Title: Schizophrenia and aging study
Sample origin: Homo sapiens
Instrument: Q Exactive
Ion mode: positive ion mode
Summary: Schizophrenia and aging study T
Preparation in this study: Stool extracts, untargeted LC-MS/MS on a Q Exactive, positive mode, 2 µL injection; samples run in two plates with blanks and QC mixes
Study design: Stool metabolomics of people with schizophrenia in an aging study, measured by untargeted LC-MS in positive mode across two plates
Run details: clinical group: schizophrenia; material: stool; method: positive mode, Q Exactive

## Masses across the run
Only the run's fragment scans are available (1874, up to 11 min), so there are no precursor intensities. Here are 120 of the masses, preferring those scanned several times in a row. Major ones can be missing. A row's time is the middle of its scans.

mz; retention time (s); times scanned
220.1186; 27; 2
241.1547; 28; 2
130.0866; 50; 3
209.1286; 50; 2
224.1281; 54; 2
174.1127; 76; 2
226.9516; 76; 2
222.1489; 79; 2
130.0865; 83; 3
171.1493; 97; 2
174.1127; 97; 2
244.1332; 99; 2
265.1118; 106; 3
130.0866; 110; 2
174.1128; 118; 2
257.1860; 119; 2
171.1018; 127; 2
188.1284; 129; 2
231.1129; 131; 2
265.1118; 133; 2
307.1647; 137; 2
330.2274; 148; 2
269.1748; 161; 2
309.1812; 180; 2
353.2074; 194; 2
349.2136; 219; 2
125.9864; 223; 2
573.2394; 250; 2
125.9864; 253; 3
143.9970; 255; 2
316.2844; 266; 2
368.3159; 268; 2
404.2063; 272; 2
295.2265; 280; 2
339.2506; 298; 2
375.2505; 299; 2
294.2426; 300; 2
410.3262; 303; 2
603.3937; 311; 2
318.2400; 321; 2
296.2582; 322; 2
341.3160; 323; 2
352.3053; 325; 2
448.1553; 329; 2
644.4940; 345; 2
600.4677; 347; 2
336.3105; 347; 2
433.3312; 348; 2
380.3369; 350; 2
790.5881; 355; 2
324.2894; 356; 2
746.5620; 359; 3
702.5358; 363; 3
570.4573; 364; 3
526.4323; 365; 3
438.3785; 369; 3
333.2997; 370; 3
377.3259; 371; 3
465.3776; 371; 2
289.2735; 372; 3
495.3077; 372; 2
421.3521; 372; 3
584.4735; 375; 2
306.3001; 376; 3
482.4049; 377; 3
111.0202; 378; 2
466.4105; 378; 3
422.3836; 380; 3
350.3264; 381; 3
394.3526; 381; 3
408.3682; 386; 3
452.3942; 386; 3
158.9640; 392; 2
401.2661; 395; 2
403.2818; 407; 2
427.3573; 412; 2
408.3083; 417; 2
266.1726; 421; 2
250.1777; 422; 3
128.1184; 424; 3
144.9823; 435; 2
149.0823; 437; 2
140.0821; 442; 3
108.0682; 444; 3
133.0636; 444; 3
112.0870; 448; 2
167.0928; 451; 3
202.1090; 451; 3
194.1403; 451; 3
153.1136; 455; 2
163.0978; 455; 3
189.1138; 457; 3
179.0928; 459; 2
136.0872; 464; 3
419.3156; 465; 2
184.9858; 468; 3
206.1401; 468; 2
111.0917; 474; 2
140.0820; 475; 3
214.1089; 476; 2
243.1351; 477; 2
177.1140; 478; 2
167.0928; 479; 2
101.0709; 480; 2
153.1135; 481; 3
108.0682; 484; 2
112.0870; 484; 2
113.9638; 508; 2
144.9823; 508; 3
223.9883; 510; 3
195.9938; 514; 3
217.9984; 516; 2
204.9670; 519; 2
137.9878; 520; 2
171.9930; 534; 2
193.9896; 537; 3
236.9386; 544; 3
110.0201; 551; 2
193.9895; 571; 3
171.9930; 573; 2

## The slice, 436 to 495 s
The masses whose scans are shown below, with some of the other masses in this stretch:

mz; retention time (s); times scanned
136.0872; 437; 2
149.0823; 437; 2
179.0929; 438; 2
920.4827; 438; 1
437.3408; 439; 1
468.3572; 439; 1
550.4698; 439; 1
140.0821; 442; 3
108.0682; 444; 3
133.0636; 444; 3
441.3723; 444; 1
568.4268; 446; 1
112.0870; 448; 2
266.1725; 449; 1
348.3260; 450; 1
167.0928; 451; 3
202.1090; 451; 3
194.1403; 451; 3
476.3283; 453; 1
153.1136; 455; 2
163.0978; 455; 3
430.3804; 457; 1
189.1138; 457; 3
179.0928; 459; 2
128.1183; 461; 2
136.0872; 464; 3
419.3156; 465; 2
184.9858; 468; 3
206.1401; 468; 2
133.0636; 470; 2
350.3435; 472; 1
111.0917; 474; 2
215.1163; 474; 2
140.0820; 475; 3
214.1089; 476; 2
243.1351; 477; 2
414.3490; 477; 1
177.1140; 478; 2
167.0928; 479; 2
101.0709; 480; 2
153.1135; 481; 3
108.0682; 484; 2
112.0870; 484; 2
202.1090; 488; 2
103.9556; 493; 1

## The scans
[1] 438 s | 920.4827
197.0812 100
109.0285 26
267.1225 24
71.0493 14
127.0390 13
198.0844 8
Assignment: Ion C44H74NO19+, likely [M+NH4]+ of C44H70O19; structure open.
Structure candidates for C44H70O19 [M+NH4]+, most likely first: CC(C)C(=O)OCC1OC(OC2(COC(=O)C(C)C)OC(COC(=O)C(C)C)C(OC(=O)C(C)C)C2OC(=O)C(C)C)C(OC(=O)C(C)C)C(OC(=O)C(C)C)C1OC(=O)C(C)C: 0.24 | CC(C)C(=O)OCC1OC(OC2OC(COC(=O)C(C)C)C(OC(=O)C(C)C)C(OC(=O)C(C)C)C2OC(=O)C(C)C)C(OC(=O)C(C)C)C(OC(=O)C(C)C)C1OC(=O)C(C)C: 0.11 | CC(C)C(=O)OCC1OC(OC2C(COC(=O)C(C)C)OC(OC(=O)C(C)C)C(OC(=O)C(C)C)C2OC(=O)C(C)C)C(OC(=O)C(C)C)C(OC(=O)C(C)C)C1OC(=O)C(C)C: 0.10 | CCCC(=O)OCC1OC(OC2C(COC(=O)CCC)OC(OC(=O)CCC)C(OC(=O)CCC)C2OC(=O)CCC)C(OC(=O)CCC)C(OC(=O)CCC)C1OC(=O)CCC: 0.06 | CCCC(=O)OCC1OC(OC2(COC(=O)CCC)OC(COC(=O)CCC)C(OC(=O)CCC)C2OC(=O)CCC)C(OC(=O)CCC)C(OC(=O)CCC)C1OC(=O)CCC: 0.06 | something else: 0.43
Peak formulas, by exact mass: 71.0493 C4H7O+ | 109.0285 C6H5O2+ | 127.0390 C6H7O3+ | 197.0812 C10H13O4+ | 267.1225 C14H19O5+

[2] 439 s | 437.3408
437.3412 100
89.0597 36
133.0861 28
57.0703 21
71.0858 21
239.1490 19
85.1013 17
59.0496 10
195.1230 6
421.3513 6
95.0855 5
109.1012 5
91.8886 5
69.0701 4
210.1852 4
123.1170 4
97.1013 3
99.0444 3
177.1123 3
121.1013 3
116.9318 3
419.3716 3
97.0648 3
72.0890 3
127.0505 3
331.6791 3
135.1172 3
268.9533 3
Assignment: Best ion formula, uncertain: C30H45O2+. A better scan would help confirm this.
Structure candidates for C30H44O2 [M+H]+, most likely first: 2-phytyl-1,4-naphthoquinone, CC(=CCC1=CC(=O)c2ccccc2C1=O)CCCC(C)CCCC(C)CCCC(C)C: 0.27 | something else: 0.73
Peak formulas, by exact mass: 57.0703 C4H9+ | 59.0496 C3H7O+ | 69.0701 C5H9+ | 71.0858 C5H11+ | 85.1013 C6H13+ | 95.0855 C7H11+ | 97.0648 C6H9O+ | 97.1013 C7H13+ | 99.0444 C5H7O2+ | 109.1012 C8H13+ | 121.1013 C9H13+ | 123.1170 C9H15+ | 135.1172 C10H15+ | 437.3412 C30H45O2+ (precursor)

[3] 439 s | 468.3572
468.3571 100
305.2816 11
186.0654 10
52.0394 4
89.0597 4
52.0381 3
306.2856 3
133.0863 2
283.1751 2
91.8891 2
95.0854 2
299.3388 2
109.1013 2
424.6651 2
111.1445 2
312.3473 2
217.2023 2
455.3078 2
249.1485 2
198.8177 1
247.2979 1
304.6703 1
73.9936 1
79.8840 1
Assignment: Low-mass fragments fit 133.0863 C6H13O3+, 109.1013 C8H13+, 95.0854 C7H11+, 89.0597 C4H9O2+. Commonly read as 133.0863 (polyethylene glycol unit), 89.0597 (polyethylene glycol unit), though other structures fit.

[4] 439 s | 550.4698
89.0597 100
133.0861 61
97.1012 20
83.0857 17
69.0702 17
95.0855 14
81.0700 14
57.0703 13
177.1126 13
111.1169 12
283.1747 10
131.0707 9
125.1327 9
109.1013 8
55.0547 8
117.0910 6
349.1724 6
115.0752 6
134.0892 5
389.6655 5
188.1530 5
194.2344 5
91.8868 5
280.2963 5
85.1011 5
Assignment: [M+NH4]+ of C30H60O7; a weak lead is CCCCCCCCC=CCCCCCCCCOCCOCCOCCOCCOCCOCCO or something close to it. Likely class: Organooxygen compounds.
Peak formulas, by exact mass: 55.0547 C4H7+ | 57.0703 C4H9+ | 69.0702 C5H9+ | 81.0700 C6H9+ | 83.0857 C6H11+ | 85.1011 C6H13+ | 95.0855 C7H11+ | 97.1012 C7H13+ | 109.1013 C8H13+ | 111.1169 C8H15+ | 115.0752 C6H11O2+ | 117.0910 C6H13O2+ | 125.1327 C9H17+ | 131.0707 C6H11O3+ | 283.1747 C12H27O7+

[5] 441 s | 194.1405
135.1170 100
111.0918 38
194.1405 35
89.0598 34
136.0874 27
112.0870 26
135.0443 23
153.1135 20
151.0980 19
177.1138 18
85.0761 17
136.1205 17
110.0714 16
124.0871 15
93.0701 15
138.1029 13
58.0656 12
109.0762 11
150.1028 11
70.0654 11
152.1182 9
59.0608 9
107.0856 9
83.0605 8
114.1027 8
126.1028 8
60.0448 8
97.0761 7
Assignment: Composition C9H16N5+; not identified further. A better scan would help confirm this.
Peak formulas, by exact mass: 58.0656 C3H8N+ | 59.0608 C2H7N2+ | 70.0654 C4H8N+ | 83.0605 C4H7N2+ | 85.0761 C4H9N2+ | 97.0761 C5H9N2+ | 109.0762 C6H9N2+ | 110.0714 C5H8N3+ | 111.0918 C6H11N2+ | 112.0870 C5H10N3+ | 114.1027 C5H12N3+ | 124.0871 C6H10N3+ | 126.1028 C6H12N3+ | 136.0874 C7H10N3+ | 138.1029 C7H12N3+ | 150.1028 C8H12N3+ | 151.0980 C7H11N4+ | 152.1182 C8H14N3+ | 153.1135 C7H13N4+ | 194.1405 C9H16N5+ (precursor)

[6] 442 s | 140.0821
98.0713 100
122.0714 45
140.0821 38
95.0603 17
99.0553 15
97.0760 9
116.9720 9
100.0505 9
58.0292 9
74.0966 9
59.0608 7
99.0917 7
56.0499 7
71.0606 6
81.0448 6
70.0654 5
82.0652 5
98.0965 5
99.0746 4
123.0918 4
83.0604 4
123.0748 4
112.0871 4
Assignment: Ion C6H10N3O+, likely [M+H]+ of C6H9N3O; structure open.
Peak formulas, by exact mass: 56.0499 C3H6N+ | 58.0292 C2H4NO+ | 59.0608 C2H7N2+ | 70.0654 C4H8N+ | 71.0606 C3H7N2+ | 81.0448 C4H5N2+ | 82.0652 C5H8N+ | 83.0604 C4H7N2+ | 95.0603 C5H7N2+ | 97.0760 C5H9N2+ | 98.0713 C4H8N3+ | 99.0553 C4H7N2O+ | 100.0505 C3H6N3O+ | 112.0871 C5H10N3+ | 122.0714 C6H8N3+ | 140.0821 C6H10N3O+ (precursor)

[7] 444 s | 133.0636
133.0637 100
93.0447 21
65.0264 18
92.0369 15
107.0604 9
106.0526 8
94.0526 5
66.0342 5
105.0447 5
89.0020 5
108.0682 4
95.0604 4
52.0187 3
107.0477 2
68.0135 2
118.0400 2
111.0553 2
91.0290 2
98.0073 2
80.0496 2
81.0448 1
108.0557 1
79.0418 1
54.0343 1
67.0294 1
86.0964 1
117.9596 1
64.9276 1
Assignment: Neutral losses: HCN to 106.0526. Low-mass fragments fit 118.0400 C6H4N3+, 105.0447 C6H5N2+, 93.0447 C5H5N2+, 91.0290 C5H3N2+, 86.0964 C5H12N+, 67.0294 C3H3N2+, 66.0342 C4H4N+.

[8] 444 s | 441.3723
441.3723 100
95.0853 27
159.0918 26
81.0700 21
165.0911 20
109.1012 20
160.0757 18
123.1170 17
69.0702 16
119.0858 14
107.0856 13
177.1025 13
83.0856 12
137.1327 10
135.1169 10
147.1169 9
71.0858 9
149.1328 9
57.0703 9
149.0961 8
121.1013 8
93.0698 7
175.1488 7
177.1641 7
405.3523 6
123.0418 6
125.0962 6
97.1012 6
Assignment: Ion C30H49O2+, likely [M+H]+ of C30H48O2; structure open.
Structure candidates for C30H48O2 [M+H]+, most likely first: friedelane-3,7-dione, CC1C(=O)CCC2C1(C)CC(=O)C1C2(C)CCC2(C)C3CC(C)(C)CCC3(C)CCC12C: 0.05 | CC1CCC(=O)C2C3(C)CCC4(C)C5CC(C)(C)CCC5(C)CCC4(C)C3CCC12C=O: 0.05 | 11-oxo-beta-amyrin, CC1(C)CCC2(C)CCC3(C)C(=CC(=O)C4C5(C)CCC(O)C(C)(C)C5CCC43C)C2C1: 0.04 | Friedelane-1,3-Dione, CC1C(=O)CC(=O)C2C1(C)CCC1C2(C)CCC2(C)C3CC(C)(C)CCC3(C)CCC12C: 0.04 | CC1C(=O)CCC2C3(C)CCC4(C)C5CC(C)(C)CCC5(C)CCC4(C)C3CCC12C=O: 0.04 | something else: 0.78
Peak formulas, by exact mass: 57.0703 C4H9+ | 69.0702 C5H9+ | 71.0858 C5H11+ | 81.0700 C6H9+ | 83.0856 C6H11+ | 93.0698 C7H9+ | 95.0853 C7H11+ | 97.1012 C7H13+ | 107.0856 C8H11+ | 109.1012 C8H13+ | 119.0858 C9H11+ | 121.1013 C9H13+ | 123.1170 C9H15+ | 125.0962 C8H13O+ | 135.1169 C10H15+ | 137.1327 C10H17+ | 147.1169 C11H15+ | 149.0961 C10H13O+ | 149.1328 C11H17+ | 165.0911 C10H13O2+ | 175.1488 C13H19+ | 177.1641 C13H21+ | 405.3523 C30H45+ | 441.3723 C30H49O2+ (precursor)

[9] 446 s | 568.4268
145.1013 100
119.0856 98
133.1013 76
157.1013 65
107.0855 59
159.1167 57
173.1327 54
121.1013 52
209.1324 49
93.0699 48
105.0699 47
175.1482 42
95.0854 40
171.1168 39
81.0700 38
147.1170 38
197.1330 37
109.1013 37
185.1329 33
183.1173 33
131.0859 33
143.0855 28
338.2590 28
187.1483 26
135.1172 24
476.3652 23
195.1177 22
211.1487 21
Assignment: Low-mass fragments fit 173.1327 C13H17+, 171.1168 C13H15+, 159.1167 C12H15+, 157.1013 C12H13+, 147.1170 C11H15+, 145.1013 C11H13+, 143.0855 C11H11+, 135.1172 C10H15+, 133.1013 C10H13+, 131.0859 C10H11+, 121.1013 C9H13+, 119.0856 C9H11+, 109.1013 C8H13+, 107.0855 C8H11+, 105.0699 C8H9+, 95.0854 C7H11+, 93.0699 C7H9+, 81.0700 C6H9+. Candidate ion formulas, none certain: C38H54N3O+ 0.09.

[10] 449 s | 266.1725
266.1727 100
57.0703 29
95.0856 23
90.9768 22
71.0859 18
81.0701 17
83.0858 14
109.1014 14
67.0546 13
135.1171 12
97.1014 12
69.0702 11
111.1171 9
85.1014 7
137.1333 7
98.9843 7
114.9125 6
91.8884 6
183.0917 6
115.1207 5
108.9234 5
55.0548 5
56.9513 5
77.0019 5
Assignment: Ion C13H25NNaO3+, likely [M+Na]+ of C13H25NO3; structure open. This ion alone may not settle the call.
Peak formulas, by exact mass: 55.0548 C4H7+ | 57.0703 C4H9+ | 67.0546 C5H7+ | 69.0702 C5H9+ | 71.0859 C5H11+ | 81.0701 C6H9+ | 83.0858 C6H11+ | 85.1014 C6H13+ | 95.0856 C7H11+ | 97.1014 C7H13+ | 109.1014 C8H13+ | 111.1171 C8H15+ | 135.1171 C10H15+ | 137.1333 C10H17+ | 266.1727 C13H25NNaO3+ (precursor)

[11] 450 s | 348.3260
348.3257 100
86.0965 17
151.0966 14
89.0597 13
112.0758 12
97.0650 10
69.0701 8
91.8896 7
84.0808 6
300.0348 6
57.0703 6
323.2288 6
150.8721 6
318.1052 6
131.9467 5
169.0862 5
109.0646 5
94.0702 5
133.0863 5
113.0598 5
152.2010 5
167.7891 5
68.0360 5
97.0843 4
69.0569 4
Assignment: Composition C23H42NO+; not identified further.

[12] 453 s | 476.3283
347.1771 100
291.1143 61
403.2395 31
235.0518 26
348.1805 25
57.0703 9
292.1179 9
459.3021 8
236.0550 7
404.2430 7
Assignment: [M+NH4]+ of C28H43O3P; best candidate, uncertain: bis(2,4-ditert-butylphenyl) hydrogen phosphite, CC(C)(C)c1ccc(OP(O)Oc2ccc(C(C)(C)C)cc2C(C)(C)C)c(C(C)(C)C)c1. Likely class: Benzene and substituted derivatives.
Structure candidates for C28H43O3P [M+NH4]+, most likely first: bis(2,4-ditert-butylphenyl) hydrogen phosphite, CC(C)(C)c1ccc(OP(O)Oc2ccc(C(C)(C)C)cc2C(C)(C)C)c(C(C)(C)C)c1: 0.59 | something else: 0.41
Peak formulas, by exact mass: 57.0703 C4H9+ | 235.0518 C12H12O3P+ | 291.1143 C16H20O3P+ | 347.1771 C20H28O3P+ | 403.2395 C24H36O3P+ | 459.3021 C28H44O3P+

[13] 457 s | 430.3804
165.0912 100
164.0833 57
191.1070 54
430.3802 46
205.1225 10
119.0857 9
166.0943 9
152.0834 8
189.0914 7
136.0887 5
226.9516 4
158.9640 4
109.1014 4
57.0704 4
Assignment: Low-mass fragments fit 165.0912 C10H13O2+, 119.0857 C9H11+.

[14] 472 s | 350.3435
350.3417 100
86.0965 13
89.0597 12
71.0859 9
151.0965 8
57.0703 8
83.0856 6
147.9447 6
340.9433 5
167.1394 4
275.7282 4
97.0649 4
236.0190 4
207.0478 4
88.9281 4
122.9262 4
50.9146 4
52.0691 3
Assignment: Low-mass fragments fit 97.0649 C6H9O+, 89.0597 C4H9O2+, 86.0965 C5H12N+, 83.0856 C6H11+, 71.0859 C5H11+, 57.0703 C4H9+. Commonly read as 89.0597 (polyethylene glycol unit), 86.0965 (leucine or isoleucine immonium), though other structures fit.

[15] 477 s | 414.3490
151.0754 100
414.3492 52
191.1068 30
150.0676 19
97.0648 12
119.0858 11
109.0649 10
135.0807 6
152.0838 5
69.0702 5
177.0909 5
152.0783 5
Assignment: Low-mass fragments fit 135.0807 C9H11O+, 119.0858 C9H11+, 109.0649 C7H9O+, 97.0648 C6H9O+. Candidate ion formulas, none certain: C24H49NO2P+ 0.14.

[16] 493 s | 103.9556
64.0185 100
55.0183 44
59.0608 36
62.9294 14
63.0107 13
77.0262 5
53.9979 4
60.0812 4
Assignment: No confident match or formula.

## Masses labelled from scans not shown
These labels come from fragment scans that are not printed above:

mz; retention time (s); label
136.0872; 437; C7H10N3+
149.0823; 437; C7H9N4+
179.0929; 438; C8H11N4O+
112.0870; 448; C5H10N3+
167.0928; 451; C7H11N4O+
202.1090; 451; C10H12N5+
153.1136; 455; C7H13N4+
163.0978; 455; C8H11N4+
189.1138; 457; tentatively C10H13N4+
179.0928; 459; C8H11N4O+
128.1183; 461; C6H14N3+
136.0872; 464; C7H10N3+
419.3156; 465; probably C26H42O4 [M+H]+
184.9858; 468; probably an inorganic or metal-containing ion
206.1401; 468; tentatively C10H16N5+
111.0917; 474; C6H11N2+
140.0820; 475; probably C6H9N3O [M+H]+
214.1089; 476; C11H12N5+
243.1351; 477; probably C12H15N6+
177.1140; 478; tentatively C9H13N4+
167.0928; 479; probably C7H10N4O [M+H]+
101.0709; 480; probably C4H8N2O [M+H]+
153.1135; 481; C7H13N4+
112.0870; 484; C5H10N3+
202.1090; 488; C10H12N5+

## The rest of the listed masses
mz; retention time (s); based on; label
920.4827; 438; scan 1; probably C44H70O19 [M+NH4]+
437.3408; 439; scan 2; tentatively C30H45O2+
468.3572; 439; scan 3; unlabelled
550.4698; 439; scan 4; tentatively CCCCCCCCC=CCCCCCCCCOCCOCCOCCOCCOCCOCCO or an isomer, C30H60O7 [M+NH4]+, usually a lab contaminant
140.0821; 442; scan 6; probably C6H9N3O [M+H]+
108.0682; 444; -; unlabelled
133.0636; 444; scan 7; unlabelled
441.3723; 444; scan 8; probably C30H48O2 [M+H]+
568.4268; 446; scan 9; unlabelled
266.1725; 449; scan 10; probably C13H25NO3 [M+Na]+
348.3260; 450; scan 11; probably C23H42NO+
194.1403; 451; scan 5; probably C9H16N5+
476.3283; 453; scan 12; tentatively bis(2,4-ditert-butylphenyl) hydrogen phosphite, C28H43O3P [M+NH4]+, usually a lab contaminant
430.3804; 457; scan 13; unlabelled
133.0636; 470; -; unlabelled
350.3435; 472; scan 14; unlabelled
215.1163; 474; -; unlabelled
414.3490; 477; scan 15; unlabelled
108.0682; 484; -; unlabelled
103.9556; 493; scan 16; unlabelled